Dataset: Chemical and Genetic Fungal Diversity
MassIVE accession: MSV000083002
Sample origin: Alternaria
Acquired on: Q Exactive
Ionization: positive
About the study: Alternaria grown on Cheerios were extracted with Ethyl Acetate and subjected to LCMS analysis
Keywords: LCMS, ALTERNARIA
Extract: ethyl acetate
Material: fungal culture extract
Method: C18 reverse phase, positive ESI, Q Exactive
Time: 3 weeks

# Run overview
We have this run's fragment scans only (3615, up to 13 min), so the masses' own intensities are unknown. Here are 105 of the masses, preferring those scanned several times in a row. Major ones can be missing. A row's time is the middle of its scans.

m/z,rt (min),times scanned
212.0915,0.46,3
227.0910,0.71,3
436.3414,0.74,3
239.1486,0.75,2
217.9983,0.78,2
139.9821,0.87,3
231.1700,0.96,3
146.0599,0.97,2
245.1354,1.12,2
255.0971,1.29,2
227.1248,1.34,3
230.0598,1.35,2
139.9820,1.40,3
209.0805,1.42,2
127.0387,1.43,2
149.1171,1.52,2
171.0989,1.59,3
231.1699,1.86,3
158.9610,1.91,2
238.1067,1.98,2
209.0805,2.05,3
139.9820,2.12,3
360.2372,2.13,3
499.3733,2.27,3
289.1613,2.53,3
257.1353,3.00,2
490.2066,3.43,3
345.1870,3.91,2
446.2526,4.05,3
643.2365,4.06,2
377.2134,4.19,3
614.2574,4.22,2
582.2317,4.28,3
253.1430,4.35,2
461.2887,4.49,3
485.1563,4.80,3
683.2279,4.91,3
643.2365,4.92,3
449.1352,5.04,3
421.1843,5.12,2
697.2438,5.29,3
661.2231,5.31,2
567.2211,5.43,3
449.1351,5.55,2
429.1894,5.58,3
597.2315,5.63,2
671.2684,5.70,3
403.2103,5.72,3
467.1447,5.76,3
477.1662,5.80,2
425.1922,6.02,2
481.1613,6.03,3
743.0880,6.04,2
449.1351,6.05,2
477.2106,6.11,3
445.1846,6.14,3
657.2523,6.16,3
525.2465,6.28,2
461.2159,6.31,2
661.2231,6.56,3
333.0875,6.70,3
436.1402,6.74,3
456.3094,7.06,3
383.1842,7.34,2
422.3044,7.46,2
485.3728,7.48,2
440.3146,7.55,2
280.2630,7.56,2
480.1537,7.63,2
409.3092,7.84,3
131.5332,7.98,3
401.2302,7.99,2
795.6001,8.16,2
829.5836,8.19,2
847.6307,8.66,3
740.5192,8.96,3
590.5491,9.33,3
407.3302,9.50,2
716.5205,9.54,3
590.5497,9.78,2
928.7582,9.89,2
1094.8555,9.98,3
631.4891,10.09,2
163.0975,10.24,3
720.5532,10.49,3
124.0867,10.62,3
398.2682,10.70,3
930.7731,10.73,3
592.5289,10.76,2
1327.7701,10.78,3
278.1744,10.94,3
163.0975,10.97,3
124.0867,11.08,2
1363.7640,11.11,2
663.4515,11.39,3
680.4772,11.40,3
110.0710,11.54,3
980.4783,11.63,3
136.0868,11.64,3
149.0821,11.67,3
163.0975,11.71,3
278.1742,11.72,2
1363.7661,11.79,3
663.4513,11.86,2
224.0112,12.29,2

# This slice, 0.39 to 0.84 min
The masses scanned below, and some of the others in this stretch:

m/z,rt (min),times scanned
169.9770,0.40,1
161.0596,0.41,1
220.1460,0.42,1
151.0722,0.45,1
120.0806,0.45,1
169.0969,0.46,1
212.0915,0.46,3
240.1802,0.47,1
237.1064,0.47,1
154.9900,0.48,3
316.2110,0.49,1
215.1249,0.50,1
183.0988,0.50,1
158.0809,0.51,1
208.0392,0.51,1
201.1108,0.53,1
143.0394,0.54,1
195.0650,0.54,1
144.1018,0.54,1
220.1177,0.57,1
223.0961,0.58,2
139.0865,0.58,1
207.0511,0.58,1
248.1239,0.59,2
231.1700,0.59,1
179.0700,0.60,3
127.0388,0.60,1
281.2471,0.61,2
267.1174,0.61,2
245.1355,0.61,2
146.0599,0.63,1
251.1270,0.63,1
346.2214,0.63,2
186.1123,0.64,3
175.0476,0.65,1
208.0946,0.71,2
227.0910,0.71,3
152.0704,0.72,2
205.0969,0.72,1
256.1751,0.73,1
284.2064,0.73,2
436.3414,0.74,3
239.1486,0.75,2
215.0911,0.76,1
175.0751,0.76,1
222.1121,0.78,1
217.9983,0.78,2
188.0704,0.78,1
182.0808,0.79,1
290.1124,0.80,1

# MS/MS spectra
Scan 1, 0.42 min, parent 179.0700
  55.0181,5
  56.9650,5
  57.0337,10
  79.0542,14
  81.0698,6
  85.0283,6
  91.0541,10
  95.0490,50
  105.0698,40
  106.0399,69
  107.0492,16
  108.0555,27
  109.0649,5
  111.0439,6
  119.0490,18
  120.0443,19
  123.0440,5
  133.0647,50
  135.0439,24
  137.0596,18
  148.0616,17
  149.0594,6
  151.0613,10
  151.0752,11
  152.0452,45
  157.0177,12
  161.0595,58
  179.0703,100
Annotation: Precursor loses H2O to 161.0595, CH2O2 to 133.0647, C2H4O2 to 119.0490, C2H2O3 to 105.0698. Fragment formulas: 161.0595 C10H9O2+, 133.0647 C9H9O+, 105.0698 C8H9+, 95.0490 C6H7O+. Likely formula C10H10O3 ([M+H]+, ion C10H11O3+).

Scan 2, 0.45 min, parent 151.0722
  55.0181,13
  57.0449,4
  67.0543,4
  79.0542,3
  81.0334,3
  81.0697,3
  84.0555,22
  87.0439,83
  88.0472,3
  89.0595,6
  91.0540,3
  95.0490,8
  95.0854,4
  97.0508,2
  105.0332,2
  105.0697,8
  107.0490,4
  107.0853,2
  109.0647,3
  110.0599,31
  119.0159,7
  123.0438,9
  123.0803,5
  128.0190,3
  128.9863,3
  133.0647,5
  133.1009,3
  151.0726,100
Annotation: Best ion formula, uncertain: C7H12NaO2+. This ion alone may not settle the call.

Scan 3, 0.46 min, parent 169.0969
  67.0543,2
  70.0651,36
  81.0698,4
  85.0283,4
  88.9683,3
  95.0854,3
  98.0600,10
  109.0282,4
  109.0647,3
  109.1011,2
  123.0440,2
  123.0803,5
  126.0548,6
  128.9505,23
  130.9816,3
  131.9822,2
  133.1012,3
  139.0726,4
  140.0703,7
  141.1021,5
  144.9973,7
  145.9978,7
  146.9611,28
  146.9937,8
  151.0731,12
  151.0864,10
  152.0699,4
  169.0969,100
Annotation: Precursor loses NH3 to 152.0699, H2O to 151.0864, CO to 141.1021. Assigned product ions: 151.0864 C8H11N2O+, 141.1021 C7H13N2O+, 140.0703 C7H10NO2+, 126.0548 C6H8NO2+, 98.0600 C5H8NO+, 70.0651 C4H8N+. [M+H]+ of C8H12N2O2; best candidate, uncertain: Cyclo(-Ala-Pro), CC1N=C(O)C2CCCN2C1=O.

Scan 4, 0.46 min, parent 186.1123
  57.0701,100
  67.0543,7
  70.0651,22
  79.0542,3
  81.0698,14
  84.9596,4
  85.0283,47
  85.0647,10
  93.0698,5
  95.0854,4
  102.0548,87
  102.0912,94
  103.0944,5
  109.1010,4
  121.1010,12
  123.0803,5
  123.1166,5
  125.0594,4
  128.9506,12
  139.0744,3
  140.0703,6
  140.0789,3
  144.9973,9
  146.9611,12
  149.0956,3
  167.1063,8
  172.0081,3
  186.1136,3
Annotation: Precursor loses C5H7NO3 to 57.0701. Peaks explained: 102.0912 C5H12NO+, 57.0701 C4H9+. Likely formula C9H15NO3 ([M+H]+, ion C9H16NO3+).
Structure candidates for C9H15NO3 [M+H]+, most likely first:
- CC(=O)CC(=O)NC(=O)CC(C)C (in silico) (0.07)
- 2-methyl-N-(3-oxobutanoyl)butanamide, CCC(C)C(=O)NC(=O)CC(C)=O (0.06)
- N-(3-oxobutanoyl)pentanamide, CCCCC(=O)NC(=O)CC(C)=O (0.04)
- none of these (0.83)

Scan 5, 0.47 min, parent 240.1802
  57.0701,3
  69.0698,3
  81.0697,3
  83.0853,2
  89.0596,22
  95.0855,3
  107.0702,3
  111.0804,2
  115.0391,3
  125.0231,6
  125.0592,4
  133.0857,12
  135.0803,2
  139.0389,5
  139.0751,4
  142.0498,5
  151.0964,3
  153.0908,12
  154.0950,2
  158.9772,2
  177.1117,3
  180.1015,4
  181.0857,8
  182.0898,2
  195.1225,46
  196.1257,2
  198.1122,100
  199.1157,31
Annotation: Precursor loses C2H7N to 195.1225. Best ion formula, uncertain: C10H26NO5+. This scan alone may not settle the call. Much of the strong signal is not assigned to this ion.

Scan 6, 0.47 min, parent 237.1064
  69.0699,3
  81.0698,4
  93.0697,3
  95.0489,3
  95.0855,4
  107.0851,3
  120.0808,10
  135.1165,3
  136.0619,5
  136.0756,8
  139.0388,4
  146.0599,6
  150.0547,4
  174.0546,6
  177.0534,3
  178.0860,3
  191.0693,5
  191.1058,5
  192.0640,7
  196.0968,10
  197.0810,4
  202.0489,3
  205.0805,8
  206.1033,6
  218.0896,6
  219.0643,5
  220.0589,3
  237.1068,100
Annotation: Precursor loses CH4O to 205.0805. Small ions: 136.0756 C8H10NO+, 120.0808 C8H10N+, 95.0855 C7H11+, 81.0698 C6H9+, 69.0699 C5H9+. Commonly read as 136.0756 (tyrosine immonium), 120.0808 (phenylalanine immonium), though other structures fit. No confident formula. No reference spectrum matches.

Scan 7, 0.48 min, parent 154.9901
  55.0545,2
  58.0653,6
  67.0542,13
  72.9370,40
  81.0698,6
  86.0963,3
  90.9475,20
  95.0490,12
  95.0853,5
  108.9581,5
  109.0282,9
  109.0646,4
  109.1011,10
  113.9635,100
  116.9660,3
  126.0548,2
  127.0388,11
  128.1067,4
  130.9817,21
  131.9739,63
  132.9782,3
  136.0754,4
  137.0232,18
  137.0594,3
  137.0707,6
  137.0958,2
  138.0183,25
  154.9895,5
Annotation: Likely iron adduct ion: FeC4H7N2O+.

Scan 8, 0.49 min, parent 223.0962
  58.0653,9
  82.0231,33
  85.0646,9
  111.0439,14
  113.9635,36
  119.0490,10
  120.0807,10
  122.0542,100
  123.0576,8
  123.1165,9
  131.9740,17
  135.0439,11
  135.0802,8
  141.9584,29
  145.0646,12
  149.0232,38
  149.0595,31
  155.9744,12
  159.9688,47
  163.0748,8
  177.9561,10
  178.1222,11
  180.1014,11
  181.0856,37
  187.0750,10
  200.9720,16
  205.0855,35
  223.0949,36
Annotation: Precursor loses H2O to 205.0855, C2H2O to 181.0856. Small ions: 135.0802 C9H11O+, 120.0807 C8H10N+, 111.0439 C6H7O2+, 85.0646 C5H9O+, 58.0653 C3H8N+. No confident formula. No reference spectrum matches.

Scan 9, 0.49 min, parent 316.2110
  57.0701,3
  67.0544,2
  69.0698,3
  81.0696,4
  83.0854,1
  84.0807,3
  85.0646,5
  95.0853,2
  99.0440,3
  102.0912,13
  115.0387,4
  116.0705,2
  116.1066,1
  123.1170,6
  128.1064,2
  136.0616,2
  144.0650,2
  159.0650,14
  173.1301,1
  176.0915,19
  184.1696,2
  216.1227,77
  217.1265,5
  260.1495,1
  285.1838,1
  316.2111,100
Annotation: Assigned ions: 216.1227 C10H18NO4+, 176.0915 C7H14NO4+, 159.0650 C7H11O4+, 123.1170 C9H15+, 102.0912 C5H12NO+, 85.0646 C5H9O+. [M+H]+ of C16H29NO5; best candidate, uncertain: COC(=O)CCC(=O)OCCN1C(C)(C)CC(O)CC1(C)C.
Structure candidates for C16H29NO5 [M+H]+, most likely first:
- COC(=O)CCC(=O)OCCN1C(C)(C)CC(O)CC1(C)C (0.65)
- C=C(CC(=O)OC)OOCCN1C(C)(C)CC(O)CC1(C)C (0.06)
- COC(=O)CCC(=O)OCCN1C(C)(C)CCC(O)C1(C)C (0.03)
- none of these (0.26)

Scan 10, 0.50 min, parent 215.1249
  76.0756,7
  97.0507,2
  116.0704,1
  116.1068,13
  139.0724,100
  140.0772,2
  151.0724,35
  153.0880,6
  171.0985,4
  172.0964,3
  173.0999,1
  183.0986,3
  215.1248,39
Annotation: [M+H]+ of C7H14N6O2; best candidate, uncertain: 2-N,4-N-bis(methoxymethyl)-1,3,5-triazine-2,4,6-triamine, COCNc1nc(N)nc(NCOC)n1. Likely class: Triazines.
Structure candidates for C7H14N6O2 [M+H]+, most likely first:
- 2-N,4-N-bis(methoxymethyl)-1,3,5-triazine-2,4,6-triamine, COCNc1nc(N)nc(NCOC)n1 (0.67)
- 2-N,2-N-bis(methoxymethyl)-1,3,5-triazine-2,4,6-triamine, COCN(COC)c1nc(N)nc(N)n1 (0.10)
- none of these (0.23)

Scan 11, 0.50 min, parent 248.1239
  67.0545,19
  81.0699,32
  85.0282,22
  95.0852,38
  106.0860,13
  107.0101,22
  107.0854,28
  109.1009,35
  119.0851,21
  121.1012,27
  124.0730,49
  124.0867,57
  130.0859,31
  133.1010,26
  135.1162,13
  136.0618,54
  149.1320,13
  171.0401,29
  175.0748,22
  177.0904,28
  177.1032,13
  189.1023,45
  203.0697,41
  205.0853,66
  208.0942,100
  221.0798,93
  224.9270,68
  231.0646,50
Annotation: Best ion formula, uncertain: C12H19NNaO3+. This ion alone may not settle the call.

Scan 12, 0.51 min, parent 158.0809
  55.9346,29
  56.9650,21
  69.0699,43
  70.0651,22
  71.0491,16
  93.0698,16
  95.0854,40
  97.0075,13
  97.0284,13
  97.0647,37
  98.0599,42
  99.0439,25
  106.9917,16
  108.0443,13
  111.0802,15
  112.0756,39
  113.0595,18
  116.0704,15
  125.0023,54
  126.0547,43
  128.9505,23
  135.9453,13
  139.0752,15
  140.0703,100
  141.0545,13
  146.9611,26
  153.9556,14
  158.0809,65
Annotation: Precursor loses H2O to 140.0703, CH4O to 126.0547, CH2O2 to 112.0756, C2H4O2 to 98.0599. Fragments: 140.0703 C7H10NO2+, 126.0547 C6H8NO2+, 112.0756 C6H10NO+, 98.0599 C5H8NO+, 97.0647 C6H9O+, 69.0699 C5H9+. Likely formula C7H11NO3 ([M+H]+, ion C7H12NO3+).

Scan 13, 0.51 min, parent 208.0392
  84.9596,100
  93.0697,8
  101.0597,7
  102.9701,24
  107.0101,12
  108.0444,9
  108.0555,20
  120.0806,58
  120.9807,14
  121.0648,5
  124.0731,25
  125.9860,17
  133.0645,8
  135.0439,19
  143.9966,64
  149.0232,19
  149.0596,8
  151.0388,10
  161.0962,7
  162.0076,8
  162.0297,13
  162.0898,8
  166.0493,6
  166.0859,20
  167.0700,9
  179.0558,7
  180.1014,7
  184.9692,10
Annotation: No confident formula. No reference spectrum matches.

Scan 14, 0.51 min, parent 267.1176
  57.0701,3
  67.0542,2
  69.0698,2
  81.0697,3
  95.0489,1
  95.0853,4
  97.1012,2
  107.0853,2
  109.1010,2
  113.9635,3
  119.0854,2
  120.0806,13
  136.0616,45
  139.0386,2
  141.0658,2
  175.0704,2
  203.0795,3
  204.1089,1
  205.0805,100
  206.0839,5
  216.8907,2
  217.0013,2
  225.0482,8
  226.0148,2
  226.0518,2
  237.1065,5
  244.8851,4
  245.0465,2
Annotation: Likely formula C8H16N6O3 ([M+Na]+, ion C8H16N6NaO3+). This scan alone may not settle the call.
Structure candidates for C8H16N6O3 [M+Na]+, most likely first:
- COCN(COC)c1nc(N)nc(NCO)n1 (0.34)
- COCNc1nc(NCO)nc(NCOC)n1 (0.07)
- COCNc1nc(N)nc(N(CO)COC)n1 (0.04)
- none of these (0.55)

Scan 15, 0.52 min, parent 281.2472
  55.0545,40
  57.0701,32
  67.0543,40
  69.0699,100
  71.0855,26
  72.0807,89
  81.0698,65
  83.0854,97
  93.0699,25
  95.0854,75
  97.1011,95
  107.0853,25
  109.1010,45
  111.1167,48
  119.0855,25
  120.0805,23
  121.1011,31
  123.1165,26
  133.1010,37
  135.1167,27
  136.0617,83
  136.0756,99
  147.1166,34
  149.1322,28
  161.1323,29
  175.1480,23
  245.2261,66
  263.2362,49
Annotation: Precursor loses H2O to 263.2362, 2 H2O to 245.2261. Small ions: 97.1011 C7H13+, 95.0854 C7H11+, 83.0854 C6H11+, 72.0807 C4H10N+, 69.0699 C5H9+. No confident formula. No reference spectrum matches.

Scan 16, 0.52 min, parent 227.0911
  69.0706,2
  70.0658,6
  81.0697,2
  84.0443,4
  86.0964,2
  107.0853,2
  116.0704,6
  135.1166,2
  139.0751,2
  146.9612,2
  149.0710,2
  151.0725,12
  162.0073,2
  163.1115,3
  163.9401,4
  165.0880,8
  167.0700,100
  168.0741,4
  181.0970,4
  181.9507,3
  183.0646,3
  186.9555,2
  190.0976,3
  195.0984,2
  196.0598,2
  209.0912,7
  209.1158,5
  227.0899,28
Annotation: Precursor loses C2H4O2 to 167.0700. Best ion formula, uncertain: C11H15O5+.

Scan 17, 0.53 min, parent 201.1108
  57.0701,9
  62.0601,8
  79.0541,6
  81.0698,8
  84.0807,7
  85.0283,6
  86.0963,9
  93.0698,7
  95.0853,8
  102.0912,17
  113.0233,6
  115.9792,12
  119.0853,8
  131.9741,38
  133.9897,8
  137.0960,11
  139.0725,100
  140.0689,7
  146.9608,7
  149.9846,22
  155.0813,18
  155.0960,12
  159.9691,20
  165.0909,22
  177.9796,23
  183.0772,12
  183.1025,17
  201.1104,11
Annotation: Precursor loses 2 H2O to 165.0909, CH2O2 + H2O to 137.0960. Ion formula C10H17O4+; adduct and structure open. This scan alone may not settle the call. Much of the strong signal is not assigned to this ion.

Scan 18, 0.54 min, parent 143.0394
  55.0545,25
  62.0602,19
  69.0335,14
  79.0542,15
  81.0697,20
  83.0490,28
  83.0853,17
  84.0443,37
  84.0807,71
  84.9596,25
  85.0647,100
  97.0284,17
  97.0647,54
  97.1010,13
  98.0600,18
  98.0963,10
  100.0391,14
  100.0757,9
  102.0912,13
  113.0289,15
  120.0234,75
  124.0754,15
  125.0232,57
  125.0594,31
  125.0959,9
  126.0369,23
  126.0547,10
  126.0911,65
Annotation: Precursor loses CH2O to 113.0289. Small ions: 98.0600 C5H8NO+, 97.0647 C6H9O+, 84.0443 C4H6NO+, 83.0490 C5H7O+, 81.0697 C6H9+. Commonly read as 84.0443 (glutamate or glutamine fragment), though other structures fit. No confident formula. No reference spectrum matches.

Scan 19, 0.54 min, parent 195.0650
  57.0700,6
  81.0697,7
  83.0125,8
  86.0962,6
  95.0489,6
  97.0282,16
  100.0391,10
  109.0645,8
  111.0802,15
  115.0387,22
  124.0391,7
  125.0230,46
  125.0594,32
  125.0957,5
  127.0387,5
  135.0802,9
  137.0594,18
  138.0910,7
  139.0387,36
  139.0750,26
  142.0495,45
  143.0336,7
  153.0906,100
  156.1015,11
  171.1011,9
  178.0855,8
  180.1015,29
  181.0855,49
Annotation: Assigned product ions: 139.0750 C8H11O2+, 139.0387 C7H7O3+, 125.0594 C7H9O2+, 125.0230 C6H5O3+. Likely formula C10H10O4 ([M+H]+, ion C10H11O4+). Much of the strong signal is not assigned to this ion.

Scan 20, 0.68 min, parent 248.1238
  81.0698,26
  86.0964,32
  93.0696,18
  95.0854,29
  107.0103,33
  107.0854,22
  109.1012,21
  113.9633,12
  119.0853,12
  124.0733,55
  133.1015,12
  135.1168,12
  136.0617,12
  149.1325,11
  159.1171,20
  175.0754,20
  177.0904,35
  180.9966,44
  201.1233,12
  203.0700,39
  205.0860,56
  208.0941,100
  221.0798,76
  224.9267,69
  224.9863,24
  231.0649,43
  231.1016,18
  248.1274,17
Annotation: Small ions: 109.1012 C8H13+, 107.0854 C8H11+, 95.0854 C7H11+, 86.0964 C5H12N+, 81.0698 C6H9+. Commonly read as 86.0964 (leucine or isoleucine immonium), though other structures fit. No confident formula. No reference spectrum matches.

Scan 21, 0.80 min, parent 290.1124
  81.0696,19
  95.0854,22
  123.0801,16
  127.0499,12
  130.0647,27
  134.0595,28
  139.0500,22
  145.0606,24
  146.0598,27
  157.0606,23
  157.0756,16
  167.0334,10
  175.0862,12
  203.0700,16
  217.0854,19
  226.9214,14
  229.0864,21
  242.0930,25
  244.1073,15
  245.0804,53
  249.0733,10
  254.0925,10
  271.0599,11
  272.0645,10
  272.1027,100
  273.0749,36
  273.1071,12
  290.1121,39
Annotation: Precursor loses H2O to 272.1027, 2 H2O to 254.0925, CH2O2 to 244.1073. Peaks explained: 272.1027 C14H14N3O3+, 134.0595 C8H8NO+. [M+H]+ of C14H15N3O4; probably O=C1NC(CO)C(=O)N2C1CC1(O)c3ccccc3NC21 or a near isomer.

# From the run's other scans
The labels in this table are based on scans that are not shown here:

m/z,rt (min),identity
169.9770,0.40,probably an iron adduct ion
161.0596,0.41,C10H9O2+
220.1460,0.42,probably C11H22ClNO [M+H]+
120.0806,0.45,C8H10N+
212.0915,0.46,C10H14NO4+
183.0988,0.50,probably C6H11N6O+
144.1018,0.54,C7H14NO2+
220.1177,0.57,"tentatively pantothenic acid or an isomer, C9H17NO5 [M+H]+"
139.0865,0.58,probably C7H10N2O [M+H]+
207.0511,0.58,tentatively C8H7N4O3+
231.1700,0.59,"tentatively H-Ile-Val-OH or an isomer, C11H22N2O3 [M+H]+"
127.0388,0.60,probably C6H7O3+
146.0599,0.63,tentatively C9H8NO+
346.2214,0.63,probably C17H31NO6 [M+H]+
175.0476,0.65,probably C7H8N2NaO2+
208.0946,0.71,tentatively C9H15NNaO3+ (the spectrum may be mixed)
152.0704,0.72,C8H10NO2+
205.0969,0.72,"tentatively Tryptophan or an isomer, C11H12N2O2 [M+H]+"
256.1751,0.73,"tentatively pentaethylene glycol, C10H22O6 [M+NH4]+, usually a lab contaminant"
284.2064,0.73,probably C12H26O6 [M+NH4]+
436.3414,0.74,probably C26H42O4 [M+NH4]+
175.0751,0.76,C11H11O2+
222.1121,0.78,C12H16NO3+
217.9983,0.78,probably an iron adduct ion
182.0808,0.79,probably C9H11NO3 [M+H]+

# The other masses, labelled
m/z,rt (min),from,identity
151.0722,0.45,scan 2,tentatively C7H12NaO2+
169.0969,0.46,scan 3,"tentatively Cyclo(-Ala-Pro), C8H12N2O2 [M+H]+"
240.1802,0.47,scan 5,tentatively C10H26NO5+ (the spectrum may be mixed)
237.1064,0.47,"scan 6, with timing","probably [M+Na]+ of the molecule that gives 215.1249 (C7H14N6O2), usually a lab contaminant"
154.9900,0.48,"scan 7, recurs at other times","probably an iron adduct ion (perhaps background, or a peak's tail)"
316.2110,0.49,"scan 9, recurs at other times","tentatively COC(=O)CCC(=O)OCCN1C(C)(C)CC(O)CC1(C)C, C16H29NO5 [M+H]+, usually a lab contaminant (perhaps background, or a peak's tail)"
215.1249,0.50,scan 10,"tentatively 2-N,4-N-bis(methoxymethyl)-1,3,5-triazine-2,4,6-triamine, C7H14N6O2 [M+H]+, usually a lab contaminant"
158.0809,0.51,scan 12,probably C7H11NO3 [M+H]+
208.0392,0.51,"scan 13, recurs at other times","not assigned (perhaps background, or a peak's tail)"
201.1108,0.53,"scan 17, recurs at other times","probably C10H17O4+ (the spectrum may be mixed) (perhaps background, or a peak's tail)"
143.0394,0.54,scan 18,not assigned
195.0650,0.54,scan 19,probably C10H10O4 [M+H]+ (the spectrum may be mixed)
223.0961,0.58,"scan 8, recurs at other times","not assigned (perhaps background, or a peak's tail)"
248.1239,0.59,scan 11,tentatively C12H19NNaO3+
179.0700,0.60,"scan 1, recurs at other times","probably C10H10O3 [M+H]+ (perhaps background, or a peak's tail)"
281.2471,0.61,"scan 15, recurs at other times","not assigned (perhaps background, or a peak's tail)"
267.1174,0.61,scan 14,probably C8H16N6O3 [M+Na]+
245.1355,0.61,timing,probably [M+H]+ of the molecule that gives 267.1174 (C8H16N6O3)
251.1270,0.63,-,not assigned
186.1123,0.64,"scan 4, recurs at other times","probably C9H15NO3 [M+H]+ (perhaps background, or a peak's tail)"
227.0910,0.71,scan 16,tentatively C11H15O5+
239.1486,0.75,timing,"probably [M+H]+ of the molecule that gives 256.1751 (tentatively pentaethylene glycol), usually a lab contaminant"
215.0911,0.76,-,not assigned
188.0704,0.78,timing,probably [M+H-NH3]+ of the molecule that gives 205.0969 (tentatively Tryptophan or an isomer)
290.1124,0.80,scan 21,"likely O=C1NC(CO)C(=O)N2C1CC1(O)c3ccccc3NC21 or an isomer, C14H15N3O4 [M+H]+"

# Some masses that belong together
- At 0.50 min, 2 masses probably come from one molecule, tentatively 2-N,4-N-bis(methoxymethyl)-1,3,5-triazine-2,4,6-triamine (C7H14N6O2), usually a lab contaminant: 215.1249 [M+H]+ and 237.1064 [M+Na]+.
- At 0.61 min, 2 masses probably come from one molecule, C8H16N6O3: 267.1174 [M+Na]+ and 245.1355 [M+H]+.
- At 0.72 min, 2 masses probably come from one molecule, tentatively Tryptophan or an isomer (C11H12N2O2): 205.0969 [M+H]+ and 188.0704 [M+H-NH3]+.
- At 0.73 min, 2 masses probably come from one molecule, tentatively pentaethylene glycol (C10H22O6), usually a lab contaminant: 256.1751 [M+NH4]+ and 239.1486 [M+H]+.